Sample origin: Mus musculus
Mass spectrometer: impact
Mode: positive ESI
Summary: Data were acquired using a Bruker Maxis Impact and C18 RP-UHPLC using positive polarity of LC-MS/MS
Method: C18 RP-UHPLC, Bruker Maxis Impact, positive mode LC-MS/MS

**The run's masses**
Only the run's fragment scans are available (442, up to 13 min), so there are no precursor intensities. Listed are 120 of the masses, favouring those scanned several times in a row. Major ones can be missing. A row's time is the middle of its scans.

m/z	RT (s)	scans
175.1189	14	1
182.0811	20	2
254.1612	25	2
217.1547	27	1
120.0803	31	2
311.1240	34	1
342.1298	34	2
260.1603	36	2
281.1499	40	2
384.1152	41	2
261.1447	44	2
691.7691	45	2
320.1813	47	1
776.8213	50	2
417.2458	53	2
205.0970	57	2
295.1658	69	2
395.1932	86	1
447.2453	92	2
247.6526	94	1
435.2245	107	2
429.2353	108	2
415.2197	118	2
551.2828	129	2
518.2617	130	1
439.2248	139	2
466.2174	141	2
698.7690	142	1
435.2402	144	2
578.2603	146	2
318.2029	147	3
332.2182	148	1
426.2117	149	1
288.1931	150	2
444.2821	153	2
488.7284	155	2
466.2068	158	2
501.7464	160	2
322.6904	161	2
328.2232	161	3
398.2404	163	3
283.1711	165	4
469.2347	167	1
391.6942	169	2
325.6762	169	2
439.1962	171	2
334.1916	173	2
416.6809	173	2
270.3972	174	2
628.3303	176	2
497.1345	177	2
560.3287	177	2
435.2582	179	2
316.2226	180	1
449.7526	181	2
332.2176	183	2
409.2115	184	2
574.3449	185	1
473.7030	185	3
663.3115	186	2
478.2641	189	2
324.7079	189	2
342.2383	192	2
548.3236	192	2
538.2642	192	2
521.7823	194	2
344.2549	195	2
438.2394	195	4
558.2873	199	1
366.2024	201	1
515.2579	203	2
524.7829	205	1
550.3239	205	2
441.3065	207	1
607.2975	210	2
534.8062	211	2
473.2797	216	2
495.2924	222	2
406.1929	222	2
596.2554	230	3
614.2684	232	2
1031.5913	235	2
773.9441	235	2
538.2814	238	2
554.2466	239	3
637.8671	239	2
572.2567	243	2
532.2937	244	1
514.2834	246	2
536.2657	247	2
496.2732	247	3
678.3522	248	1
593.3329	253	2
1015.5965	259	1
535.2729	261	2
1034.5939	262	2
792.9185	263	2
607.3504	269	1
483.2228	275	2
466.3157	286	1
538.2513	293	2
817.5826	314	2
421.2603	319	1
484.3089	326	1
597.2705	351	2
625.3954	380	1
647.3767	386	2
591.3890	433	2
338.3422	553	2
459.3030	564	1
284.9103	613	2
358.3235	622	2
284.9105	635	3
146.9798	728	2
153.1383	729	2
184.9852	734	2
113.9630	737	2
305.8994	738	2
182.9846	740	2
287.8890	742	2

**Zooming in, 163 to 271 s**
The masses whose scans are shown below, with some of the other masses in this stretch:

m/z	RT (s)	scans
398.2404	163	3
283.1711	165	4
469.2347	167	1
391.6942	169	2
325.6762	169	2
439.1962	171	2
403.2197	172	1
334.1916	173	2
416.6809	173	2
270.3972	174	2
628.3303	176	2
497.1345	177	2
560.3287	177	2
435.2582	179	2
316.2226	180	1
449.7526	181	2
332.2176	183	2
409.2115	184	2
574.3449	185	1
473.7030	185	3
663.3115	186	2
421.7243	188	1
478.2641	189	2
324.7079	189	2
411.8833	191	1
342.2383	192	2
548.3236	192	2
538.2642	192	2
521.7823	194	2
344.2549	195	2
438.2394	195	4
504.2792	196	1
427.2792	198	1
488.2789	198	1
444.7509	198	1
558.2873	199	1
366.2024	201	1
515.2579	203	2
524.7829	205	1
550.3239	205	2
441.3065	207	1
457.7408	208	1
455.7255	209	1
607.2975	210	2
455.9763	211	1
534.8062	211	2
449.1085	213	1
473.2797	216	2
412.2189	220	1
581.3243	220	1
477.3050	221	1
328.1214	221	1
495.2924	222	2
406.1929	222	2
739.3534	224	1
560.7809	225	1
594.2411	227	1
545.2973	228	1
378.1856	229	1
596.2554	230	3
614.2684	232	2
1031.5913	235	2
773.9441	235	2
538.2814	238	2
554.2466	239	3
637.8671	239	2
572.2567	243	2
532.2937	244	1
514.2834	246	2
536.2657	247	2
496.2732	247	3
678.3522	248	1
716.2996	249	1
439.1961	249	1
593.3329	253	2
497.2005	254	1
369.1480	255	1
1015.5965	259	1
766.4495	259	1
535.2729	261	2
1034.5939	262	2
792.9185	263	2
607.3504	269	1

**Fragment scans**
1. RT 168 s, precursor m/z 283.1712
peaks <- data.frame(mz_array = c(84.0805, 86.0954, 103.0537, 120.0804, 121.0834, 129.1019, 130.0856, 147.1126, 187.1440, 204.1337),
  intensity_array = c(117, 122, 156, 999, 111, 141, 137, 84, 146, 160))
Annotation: No confident match or formula.

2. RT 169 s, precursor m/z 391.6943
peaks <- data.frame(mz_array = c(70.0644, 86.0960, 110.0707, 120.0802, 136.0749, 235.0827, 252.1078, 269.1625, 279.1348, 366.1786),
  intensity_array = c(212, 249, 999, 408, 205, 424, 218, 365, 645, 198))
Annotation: Low-mass fragments fit 136.0749 C8H10NO+, 110.0707 C5H8N3+, 86.0960 C5H12N+, 70.0644 C4H8N+. Possible markers: 136.0749 (tyrosine immonium), 110.0707 (histidine immonium), 70.0644 (proline immonium).

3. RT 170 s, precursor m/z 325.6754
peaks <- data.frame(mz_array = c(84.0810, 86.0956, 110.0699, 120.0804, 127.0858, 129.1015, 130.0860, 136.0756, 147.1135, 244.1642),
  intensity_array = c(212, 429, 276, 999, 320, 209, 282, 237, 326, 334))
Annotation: Low-mass fragments fit 86.0956 C5H12N+, 84.0810 C5H10N+. Possible markers: 86.0956 (leucine or isoleucine immonium), 84.0810 (lysine or pipecolate immonium).

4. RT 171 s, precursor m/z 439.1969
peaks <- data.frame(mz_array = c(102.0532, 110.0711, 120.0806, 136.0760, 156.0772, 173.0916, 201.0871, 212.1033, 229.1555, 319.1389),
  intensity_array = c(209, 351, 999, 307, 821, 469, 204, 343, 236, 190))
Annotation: Low-mass fragments fit 173.0916 C7H13N2O3+, 110.0711 C5H8N3+. Possible markers: 110.0711 (histidine immonium).

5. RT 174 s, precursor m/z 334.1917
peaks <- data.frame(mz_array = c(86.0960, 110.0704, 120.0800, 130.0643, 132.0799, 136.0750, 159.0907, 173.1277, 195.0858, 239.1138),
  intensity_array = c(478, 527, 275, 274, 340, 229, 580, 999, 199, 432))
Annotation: Low-mass fragments fit 173.1277 C8H17N2O2+, 159.0907 C10H11N2+, 136.0750 C8H10NO+, 132.0799 C9H10N+, 130.0643 C9H8N+, 110.0704 C5H8N3+, 86.0960 C5H12N+. Possible markers: 159.0907 (tryptophan immonium), 136.0750 (tyrosine immonium), 130.0643 (indole methylene).

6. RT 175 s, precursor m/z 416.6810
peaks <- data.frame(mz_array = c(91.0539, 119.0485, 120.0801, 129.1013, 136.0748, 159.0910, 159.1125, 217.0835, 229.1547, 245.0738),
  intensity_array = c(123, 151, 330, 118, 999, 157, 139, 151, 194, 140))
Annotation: Low-mass fragments fit 159.1125 C7H15N2O2+, 159.0910 C10H11N2+, 136.0748 C8H10NO+, 91.0539 C7H7+. Possible markers: 159.0910 (tryptophan immonium), 136.0748 (tyrosine immonium).

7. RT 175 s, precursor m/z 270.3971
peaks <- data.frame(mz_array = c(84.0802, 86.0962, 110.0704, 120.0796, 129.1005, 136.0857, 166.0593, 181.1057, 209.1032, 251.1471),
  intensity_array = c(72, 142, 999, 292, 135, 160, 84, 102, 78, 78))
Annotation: Not annotated.

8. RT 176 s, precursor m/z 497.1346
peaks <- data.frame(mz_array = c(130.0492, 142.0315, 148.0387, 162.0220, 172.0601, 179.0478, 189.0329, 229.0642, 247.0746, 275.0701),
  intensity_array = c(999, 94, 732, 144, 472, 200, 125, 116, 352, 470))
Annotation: C20H25N4O9S+; most likely C20H24N4O9S as [M+H]+. No structure assigned. (p = 0.81).
Candidates for C20H24N4O9S [M+H]+, with the chance of each: CC(=O)NC(CCC(=O)NC(CSC(=O)c1ccccc1NC=O)C(=O)NCC(=O)O)C(=O)O (in silico) (10%); something else (90%)
Fragment ions: 130.0492 = C5H8NO3+; 142.0315 = C6H8NOS+; 148.0387 = C8H6NO2+; 162.0220 = C5H8NO3S+; 172.0601 = C7H10NO4+; 229.0642 = C17H9O+; 275.0701 = C18H11O3+

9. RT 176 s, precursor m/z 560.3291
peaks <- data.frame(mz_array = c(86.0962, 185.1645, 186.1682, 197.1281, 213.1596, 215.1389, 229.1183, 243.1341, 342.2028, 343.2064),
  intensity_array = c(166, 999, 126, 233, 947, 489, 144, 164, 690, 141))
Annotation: [M+H]+ of C25H45N5O9; a weak lead is CCC(C)C(NC(=O)C(NC(=O)C(CC(C)C)NC(=O)C(N)CCC(=O)O)C(C)C)C(=O)NC(CO)C(=O)O or something close to it. (p = 0.52).
Fragment ions: 86.0962 = C5H12N+; 185.1645 = C10H21N2O+; 197.1281 = C10H17N2O2+; 213.1596 = C11H21N2O2+; 215.1389 = C10H19N2O3+; 229.1183 = C10H17N2O4+; 342.2028 = C18H30O6+•

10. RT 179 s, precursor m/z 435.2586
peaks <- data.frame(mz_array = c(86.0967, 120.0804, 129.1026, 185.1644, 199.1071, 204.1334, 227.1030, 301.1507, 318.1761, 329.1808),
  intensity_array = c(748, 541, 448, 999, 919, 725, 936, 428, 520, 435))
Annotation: Low-mass fragments fit 86.0967 C5H12N+. Possible markers: 86.0967 (leucine or isoleucine immonium).

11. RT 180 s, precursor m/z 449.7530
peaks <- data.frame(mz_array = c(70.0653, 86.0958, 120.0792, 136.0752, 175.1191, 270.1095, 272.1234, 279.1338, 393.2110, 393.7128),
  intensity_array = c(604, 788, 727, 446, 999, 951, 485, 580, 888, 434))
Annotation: Low-mass fragments fit 136.0752 C8H10NO+, 86.0958 C5H12N+, 70.0653 C4H8N+. Possible markers: 136.0752 (tyrosine immonium), 86.0958 (leucine or isoleucine immonium), 70.0653 (proline immonium).

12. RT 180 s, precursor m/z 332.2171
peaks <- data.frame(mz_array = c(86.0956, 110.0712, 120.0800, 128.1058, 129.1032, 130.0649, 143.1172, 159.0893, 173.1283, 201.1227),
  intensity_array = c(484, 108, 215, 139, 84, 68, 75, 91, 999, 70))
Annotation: Best ion formula, uncertain: C15H30N3O5+. This scan alone may not settle the call. (p = 0.78).
Candidates for C15H29N3O5 [M+H]+, with the chance of each: Ser-Ile-Ile, CCC(C)C(NC(=O)C(NC(=O)C(N)CO)C(C)CC)C(=O)O (24%); Ser-Ile-Leu, CCC(C)C(NC(=O)C(N)CO)C(=O)NC(CC(C)C)C(=O)O (7%); Ser-Leu-Leu, CC(C)CC(NC(=O)C(CC(C)C)NC(=O)C(N)CO)C(=O)O (7%); Thr-Val-Leu, CC(C)CC(NC(=O)C(NC(=O)C(N)C(C)O)C(C)C)C(=O)O (6%); Ser-Leu-Ile, CCC(C)C(NC(=O)C(CC(C)C)NC(=O)C(N)CO)C(=O)O (5%); something else (51%)
Fragment ions: 86.0956 = C5H12N+; 110.0712 = C5H8N3+; 128.1058 = C7H14NO+; 130.0649 = C9H8N+; 143.1172 = C7H15N2O+; 173.1283 = C8H17N2O2+; 201.1227 = C9H17N2O3+

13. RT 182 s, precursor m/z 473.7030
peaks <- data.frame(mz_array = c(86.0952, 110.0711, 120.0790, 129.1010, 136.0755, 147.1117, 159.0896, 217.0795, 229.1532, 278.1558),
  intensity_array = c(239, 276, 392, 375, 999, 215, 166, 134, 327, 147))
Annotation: Low-mass fragments fit 147.1117 C6H15N2O2+, 136.0755 C8H10NO+, 110.0711 C5H8N3+. Possible markers: 136.0755 (tyrosine immonium), 110.0711 (histidine immonium).

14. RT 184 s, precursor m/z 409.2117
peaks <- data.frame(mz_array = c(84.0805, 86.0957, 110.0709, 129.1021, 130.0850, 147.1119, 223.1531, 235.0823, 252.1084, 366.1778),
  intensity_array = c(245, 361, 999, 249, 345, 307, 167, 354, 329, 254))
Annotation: Low-mass fragments fit 147.1119 C6H15N2O2+, 129.1021 C6H13N2O+, 110.0709 C5H8N3+, 86.0957 C5H12N+, 84.0805 C5H10N+. Possible markers: 110.0709 (histidine immonium), 84.0805 (lysine or pipecolate immonium).

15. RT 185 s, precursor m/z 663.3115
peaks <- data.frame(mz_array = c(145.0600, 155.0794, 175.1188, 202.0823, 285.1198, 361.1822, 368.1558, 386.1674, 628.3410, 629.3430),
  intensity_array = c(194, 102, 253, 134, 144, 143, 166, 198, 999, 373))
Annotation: Low-mass fragments fit 145.0600 C5H9N2O3+.

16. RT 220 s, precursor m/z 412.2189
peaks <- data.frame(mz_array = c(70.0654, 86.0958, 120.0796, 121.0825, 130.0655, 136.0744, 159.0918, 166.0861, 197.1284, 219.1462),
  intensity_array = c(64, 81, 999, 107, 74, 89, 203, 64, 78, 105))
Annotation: Low-mass fragments fit 166.0861 C9H12NO2+, 86.0958 C5H12N+, 70.0654 C4H8N+.

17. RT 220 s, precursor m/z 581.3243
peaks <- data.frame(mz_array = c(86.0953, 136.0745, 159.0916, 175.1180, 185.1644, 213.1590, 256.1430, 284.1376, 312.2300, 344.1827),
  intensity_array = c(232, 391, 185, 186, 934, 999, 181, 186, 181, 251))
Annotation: Low-mass fragments fit 159.0916 C10H11N2+. Possible markers: 159.0916 (tryptophan immonium).

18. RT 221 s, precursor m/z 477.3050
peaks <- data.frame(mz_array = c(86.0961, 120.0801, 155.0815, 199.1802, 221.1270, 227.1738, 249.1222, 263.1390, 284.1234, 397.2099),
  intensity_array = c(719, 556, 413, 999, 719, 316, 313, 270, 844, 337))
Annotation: C23H42N4NaO5+; most likely C23H42N4O5 as [M+Na]+. No structure assigned. Another ion of the same compound would help confirm this. (p = 0.85).
Fragment ions: 86.0961 = C5H12N+; 199.1802 = C11H23N2O+; 221.1270 = C12H17N2O2+; 227.1738 = C12H23N2O2+; 249.1222 = C13H17N2O3+; 284.1234 = C12H18N3O5+

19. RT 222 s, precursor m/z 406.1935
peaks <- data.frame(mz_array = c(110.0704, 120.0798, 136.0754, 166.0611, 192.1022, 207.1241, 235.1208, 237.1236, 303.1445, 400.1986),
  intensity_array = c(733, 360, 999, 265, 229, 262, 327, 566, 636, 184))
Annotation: Low-mass fragments fit 136.0754 C8H10NO+, 110.0704 C5H8N3+. Possible markers: 136.0754 (tyrosine immonium), 110.0704 (histidine immonium).

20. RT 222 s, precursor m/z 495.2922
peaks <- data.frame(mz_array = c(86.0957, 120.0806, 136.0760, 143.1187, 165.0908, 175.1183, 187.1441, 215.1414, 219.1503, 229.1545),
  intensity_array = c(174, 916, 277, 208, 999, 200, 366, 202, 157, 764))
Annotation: Low-mass fragments fit 165.0908 C10H13O2+, 86.0957 C5H12N+. Possible markers: 86.0957 (leucine or isoleucine immonium).

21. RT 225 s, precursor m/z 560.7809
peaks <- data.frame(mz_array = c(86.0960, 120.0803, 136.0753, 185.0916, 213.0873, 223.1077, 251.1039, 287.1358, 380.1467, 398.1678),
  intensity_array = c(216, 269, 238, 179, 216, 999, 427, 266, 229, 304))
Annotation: Low-mass fragments fit 136.0753 C8H10NO+, 86.0960 C5H12N+. Possible markers: 136.0753 (tyrosine immonium), 86.0960 (leucine or isoleucine immonium).

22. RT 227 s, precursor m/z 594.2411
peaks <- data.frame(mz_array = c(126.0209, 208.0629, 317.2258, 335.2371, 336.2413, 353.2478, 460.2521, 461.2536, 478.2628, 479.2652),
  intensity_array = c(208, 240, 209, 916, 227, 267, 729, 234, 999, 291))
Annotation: C26H44NO10S2+; most likely C26H43NO10S2 as [M+H]+. No structure assigned. (p = 0.86).
Candidates for C26H43NO10S2 [M+H]+, with the chance of each: CC(CCC(=O)NCCS(=O)(=O)O)C1CCC2C3C(=O)CC4CC(OS(=O)(=O)O)CCC4(C)C3CC(O)C12C (in silico) (4%); CC(CCC(=O)NCCS(=O)(=O)O)C1CCC2C3C(OS(=O)(=O)O)CC4CC(=O)CCC4(C)C3CC(O)C12C (in silico) (3%); CC(CCC(=O)NCCS(=O)(=O)O)C1CCC2C3C(O)CC4CC(=O)CCC4(C)C3CC(OS(=O)(=O)O)C12C (in silico) (3%); something else (90%)
Fragment ions: 126.0209 = C2H8NO3S+; 208.0629 = C7H14NO4S+; 317.2258 = C24H29+

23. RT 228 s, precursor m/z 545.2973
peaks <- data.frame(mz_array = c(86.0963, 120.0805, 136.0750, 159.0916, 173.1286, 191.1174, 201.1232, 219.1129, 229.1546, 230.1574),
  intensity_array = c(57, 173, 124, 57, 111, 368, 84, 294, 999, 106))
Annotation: Low-mass fragments fit 159.0916 C10H11N2+, 136.0750 C8H10NO+, 86.0963 C5H12N+.

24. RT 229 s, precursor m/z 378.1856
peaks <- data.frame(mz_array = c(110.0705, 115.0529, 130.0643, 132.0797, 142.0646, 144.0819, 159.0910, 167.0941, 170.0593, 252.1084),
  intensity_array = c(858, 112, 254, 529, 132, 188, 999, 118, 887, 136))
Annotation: Low-mass fragments fit 159.0910 C10H11N2+, 142.0646 C10H8N+, 132.0797 C9H10N+, 130.0643 C9H8N+, 110.0705 C5H8N3+. Possible markers: 159.0910 (tryptophan immonium), 130.0643 (indole methylene), 110.0705 (histidine immonium).

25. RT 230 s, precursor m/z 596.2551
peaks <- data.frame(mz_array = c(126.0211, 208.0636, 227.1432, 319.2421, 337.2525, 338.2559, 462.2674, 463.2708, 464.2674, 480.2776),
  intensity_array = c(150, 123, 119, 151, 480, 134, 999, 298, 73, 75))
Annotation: [M+H]+ of C26H45NO10S2; a weak lead is 3-Sulfocholyltaurine, CC(CCC(=O)NCCS(=O)(=O)O)C1CCC2C3C(O)CC4CC(OS(=O)(=O)O)CCC4(C)C3CC(O)C12C or something close to it. (p = 0.53).
Candidates for C26H45NO10S2 [M+H]+, with the chance of each: 3-Sulfocholyltaurine, CC(CCC(=O)NCCS(=O)(=O)O)C1CCC2C3C(O)CC4CC(OS(=O)(=O)O)CCC4(C)C3CC(O)C12C (40%); CC(CCC(=O)NCCS(=O)(=O)O)C1CCC2C3C(OS(=O)(=O)O)CC4CC(O)CCC4(C)C3CC(O)C12C (13%); CC(CCC(=O)NCCS(=O)(=O)O)C1CCC2C3C(OS(=O)(=O)O)C(O)C4CC(O)CCC4(C)C3CCC12C (6%); something else (41%)
Fragment ions: 126.0211 = C2H8NO3S+; 208.0636 = C7H14NO4S+; 337.2525 = C24H33O+; 464.2674 = C22H42NO7S+

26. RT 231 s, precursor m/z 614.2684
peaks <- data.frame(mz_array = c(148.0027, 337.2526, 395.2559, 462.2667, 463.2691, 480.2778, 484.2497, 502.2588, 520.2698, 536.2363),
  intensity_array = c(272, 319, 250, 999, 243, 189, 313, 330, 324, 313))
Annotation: Tentative formulas, best first: C35H40N3O5S+ 0.10.

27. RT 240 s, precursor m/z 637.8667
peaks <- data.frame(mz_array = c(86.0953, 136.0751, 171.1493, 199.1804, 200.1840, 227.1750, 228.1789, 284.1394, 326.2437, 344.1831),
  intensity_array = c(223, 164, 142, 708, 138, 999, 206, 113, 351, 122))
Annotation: Low-mass fragments fit 136.0751 C8H10NO+. Possible markers: 136.0751 (tyrosine immonium).

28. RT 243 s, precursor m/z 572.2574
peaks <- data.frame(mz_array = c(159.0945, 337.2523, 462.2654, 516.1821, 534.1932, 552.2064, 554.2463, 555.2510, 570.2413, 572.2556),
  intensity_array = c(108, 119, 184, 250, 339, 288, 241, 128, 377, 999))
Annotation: Not annotated.

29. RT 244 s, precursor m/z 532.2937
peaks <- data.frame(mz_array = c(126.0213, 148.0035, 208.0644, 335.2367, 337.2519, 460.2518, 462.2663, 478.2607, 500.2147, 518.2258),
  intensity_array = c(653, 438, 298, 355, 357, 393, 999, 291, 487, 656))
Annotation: Ion formula C26H46NO8S+; adduct and structure open. Another ion of the same compound would help confirm this.

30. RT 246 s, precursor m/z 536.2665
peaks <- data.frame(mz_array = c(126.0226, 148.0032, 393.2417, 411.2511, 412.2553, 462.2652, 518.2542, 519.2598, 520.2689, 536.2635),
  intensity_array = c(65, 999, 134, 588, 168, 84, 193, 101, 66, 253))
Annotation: [M+Na]+ of C26H43NO7S; a weak lead is CC(CCC(=O)NCCS(=O)(=O)O)C1CCC2C3C(O)CC4CC(O)CCC4(C)C3CC(=O)C12C or something close to it. (p = 0.61).
Fragment ions: 393.2417 = C21H38NaO3S+; 411.2511 = C21H40NaO4S+; 462.2652 = C26H40NO4S+; 518.2542 = C26H41NNaO6S+ (loss of H2O); 519.2598 = C26H42NNaO6S+•; 536.2635 = C26H43NNaO7S+ precursor

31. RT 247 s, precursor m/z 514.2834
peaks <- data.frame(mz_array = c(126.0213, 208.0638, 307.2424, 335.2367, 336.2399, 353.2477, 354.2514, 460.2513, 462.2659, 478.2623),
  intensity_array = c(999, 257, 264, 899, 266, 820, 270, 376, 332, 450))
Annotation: Elutes with scan 30, and the two masses fit one molecule, C26H43NO7S, as [M+Na]+ there and [M+H]+ here. From this scan alone: [M+H]+ of C26H43NO7S; best candidate, uncertain: 7-oxo-taurodeoxycholate, CC(CCC(=O)NCCS(=O)(=O)O)C1CCC2C3C(=O)CC4CC(O)CCC4(C)C3CC(O)C12C. (p = 0.69).
Candidates for C26H43NO7S [M+H]+, with the chance of each: 7-oxo-taurodeoxycholate, CC(CCC(=O)NCCS(=O)(=O)O)C1CCC2C3C(=O)CC4CC(O)CCC4(C)C3CC(O)C12C (69%); something else (31%)
Fragment ions: 126.0213 = C2H8NO3S+; 208.0638 = C7H14NO4S+; 335.2367 = C24H31O+; 460.2513 = C26H38NO4S+ (loss of 3 H2O)

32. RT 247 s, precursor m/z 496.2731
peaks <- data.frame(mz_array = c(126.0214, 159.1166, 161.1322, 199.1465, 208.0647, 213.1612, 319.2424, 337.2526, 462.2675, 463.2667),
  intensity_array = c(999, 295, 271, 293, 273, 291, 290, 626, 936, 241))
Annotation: Likely CC(CCC(=O)NCCS(=O)(=O)O)C1CCC2C3C(O)CC4CC(O)CCC4(C)C3CC(=O)C12C or a close isomer (C26H43NO7S, [M+H-H2O]+).

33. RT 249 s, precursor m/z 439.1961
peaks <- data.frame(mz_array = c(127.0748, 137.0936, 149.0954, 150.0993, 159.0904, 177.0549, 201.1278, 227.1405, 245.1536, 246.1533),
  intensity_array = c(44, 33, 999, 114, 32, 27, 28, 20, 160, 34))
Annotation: Best ion formula, uncertain: C22H31O9+. (p = 0.60).
Fragment ions: 127.0748 = C7H11O2+; 149.0954 = C10H13O+

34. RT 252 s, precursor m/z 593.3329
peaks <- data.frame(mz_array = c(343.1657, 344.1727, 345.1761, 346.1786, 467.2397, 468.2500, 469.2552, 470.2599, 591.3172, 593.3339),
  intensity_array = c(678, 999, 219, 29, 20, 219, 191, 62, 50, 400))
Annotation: C33H45N4O6+; most likely C33H44N4O6 as [M+H]+. No structure assigned. (p = 0.73). Class: Tetrapyrroles and derivatives.
Candidates for C33H44N4O6 [M+H]+, with the chance of each: CCC1=C(C)C(Cc2[nH]c(C=C3N=C(CC4NC(=O)C(C)C4CC)C(C)=C3CCC(=O)O)c(CCC(=O)O)c2C)NC1=O (in silico) (16%); something else (84%)
Fragment ions: 343.1657 = C22H21N3O+•; 344.1727 = C19H24N2O4+•; 468.2500 = C31H34NO3+; 593.3339 = C33H45N4O6+ precursor

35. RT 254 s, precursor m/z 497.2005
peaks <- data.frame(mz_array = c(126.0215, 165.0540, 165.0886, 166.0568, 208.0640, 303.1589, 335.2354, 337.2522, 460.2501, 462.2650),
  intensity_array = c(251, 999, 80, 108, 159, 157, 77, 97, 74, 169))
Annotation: No confident match or formula.

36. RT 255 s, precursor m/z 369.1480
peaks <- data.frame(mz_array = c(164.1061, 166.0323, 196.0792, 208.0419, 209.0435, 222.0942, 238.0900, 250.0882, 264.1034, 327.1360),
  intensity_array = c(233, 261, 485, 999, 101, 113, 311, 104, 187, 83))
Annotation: Low-mass fragments fit 164.1061 C10H14NO+.

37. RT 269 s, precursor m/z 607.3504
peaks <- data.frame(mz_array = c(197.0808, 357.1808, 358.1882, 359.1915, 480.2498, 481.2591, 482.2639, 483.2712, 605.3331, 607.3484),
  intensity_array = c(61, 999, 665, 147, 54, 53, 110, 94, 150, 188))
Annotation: Best ion formula, uncertain: C34H47N4O6+. (p = 0.69).
Candidates for C34H46N4O6 [M+H]+, with the chance of each: CCC1=C(C)C(Cc2[nH]c(C=C3N=C(CC4NC(=O)C(C)C4CC)C(C)=C3CCC(=O)O)c(CCC(=O)OC)c2C)NC1=O (in silico) (14%); CCC1=C(C)C(Cc2[nH]c(C=C3N=C(CC4NC(=O)C(C)C4CC)C(C)=C3CCC(=O)OC)c(CCC(=O)O)c2C)NC1=O (in silico) (3%); something else (83%)
Fragment ions: 357.1808 = C20H25N2O4+; 358.1882 = C20H26N2O4+•; 480.2498 = C32H34NO3+; 482.2639 = C27H36N3O5+; 483.2712 = C29H39O6+; 607.3484 = C34H47N4O6+ precursor

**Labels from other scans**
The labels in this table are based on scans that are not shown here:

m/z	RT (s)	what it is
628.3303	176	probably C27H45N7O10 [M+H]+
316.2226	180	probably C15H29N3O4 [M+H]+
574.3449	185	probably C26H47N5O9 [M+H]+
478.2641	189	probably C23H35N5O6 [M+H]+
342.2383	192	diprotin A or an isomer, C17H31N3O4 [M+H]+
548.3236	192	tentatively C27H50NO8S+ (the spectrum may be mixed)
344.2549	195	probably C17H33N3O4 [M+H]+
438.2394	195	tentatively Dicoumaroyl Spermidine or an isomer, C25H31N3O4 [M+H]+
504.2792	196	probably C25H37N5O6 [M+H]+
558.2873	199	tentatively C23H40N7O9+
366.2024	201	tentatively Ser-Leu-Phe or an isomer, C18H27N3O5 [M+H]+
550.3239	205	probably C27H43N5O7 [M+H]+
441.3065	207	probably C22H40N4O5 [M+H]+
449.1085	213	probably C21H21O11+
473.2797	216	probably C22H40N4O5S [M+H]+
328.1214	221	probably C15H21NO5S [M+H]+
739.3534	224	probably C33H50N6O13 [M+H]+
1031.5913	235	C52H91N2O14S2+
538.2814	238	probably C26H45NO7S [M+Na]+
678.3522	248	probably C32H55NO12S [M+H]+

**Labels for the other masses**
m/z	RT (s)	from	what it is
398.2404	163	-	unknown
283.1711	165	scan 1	unknown
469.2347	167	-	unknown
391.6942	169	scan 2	unknown
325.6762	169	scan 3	unknown
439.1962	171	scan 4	unknown
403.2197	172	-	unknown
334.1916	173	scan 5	unknown
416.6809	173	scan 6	unknown
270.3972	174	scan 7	unknown
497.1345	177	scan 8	probably C20H24N4O9S [M+H]+
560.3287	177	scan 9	tentatively CCC(C)C(NC(=O)C(NC(=O)C(CC(C)C)NC(=O)C(N)CCC(=O)O)C(C)C)C(=O)NC(CO)C(=O)O or an isomer, C25H45N5O9 [M+H]+
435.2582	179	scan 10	unknown
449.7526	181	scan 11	unknown
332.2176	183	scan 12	tentatively C15H30N3O5+
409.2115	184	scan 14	unknown
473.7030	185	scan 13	unknown
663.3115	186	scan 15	unknown
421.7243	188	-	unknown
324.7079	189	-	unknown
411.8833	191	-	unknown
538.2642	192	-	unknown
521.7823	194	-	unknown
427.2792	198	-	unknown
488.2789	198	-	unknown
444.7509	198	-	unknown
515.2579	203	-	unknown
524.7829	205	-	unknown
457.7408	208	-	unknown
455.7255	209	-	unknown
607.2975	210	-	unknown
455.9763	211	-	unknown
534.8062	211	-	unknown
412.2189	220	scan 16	unknown
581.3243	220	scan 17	unknown
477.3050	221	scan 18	probably C23H42N4O5 [M+Na]+
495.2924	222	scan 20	unknown
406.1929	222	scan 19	unknown
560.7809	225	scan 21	unknown
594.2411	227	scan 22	probably C26H43NO10S2 [M+H]+
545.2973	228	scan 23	unknown
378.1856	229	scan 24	unknown
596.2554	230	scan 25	tentatively 3-Sulfocholyltaurine or an isomer, C26H45NO10S2 [M+H]+
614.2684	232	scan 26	unknown
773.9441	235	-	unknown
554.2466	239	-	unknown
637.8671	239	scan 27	unknown
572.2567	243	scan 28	unknown
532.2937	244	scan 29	probably C26H46NO8S+
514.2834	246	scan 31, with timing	tentatively 7-oxo-taurodeoxycholate, C26H43NO7S [M+H]+, though it may just be [M+H]+ of the molecule that gives 496.2732 (C26H43NO7S)
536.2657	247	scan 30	tentatively CC(CCC(=O)NCCS(=O)(=O)O)C1CCC2C3C(O)CC4CC(O)CCC4(C)C3CC(=O)C12C or an isomer, C26H43NO7S [M+Na]+
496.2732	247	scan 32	likely CC(CCC(=O)NCCS(=O)(=O)O)C1CCC2C3C(O)CC4CC(O)CCC4(C)C3CC(=O)C12C or an isomer, C26H43NO7S [M+H-H2O]+
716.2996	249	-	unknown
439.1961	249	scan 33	tentatively C22H31O9+
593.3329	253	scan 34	probably C33H44N4O6 [M+H]+
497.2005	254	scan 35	unknown
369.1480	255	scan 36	unknown
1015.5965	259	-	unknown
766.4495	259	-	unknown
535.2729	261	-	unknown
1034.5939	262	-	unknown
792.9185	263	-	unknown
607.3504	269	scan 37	tentatively C34H47N4O6+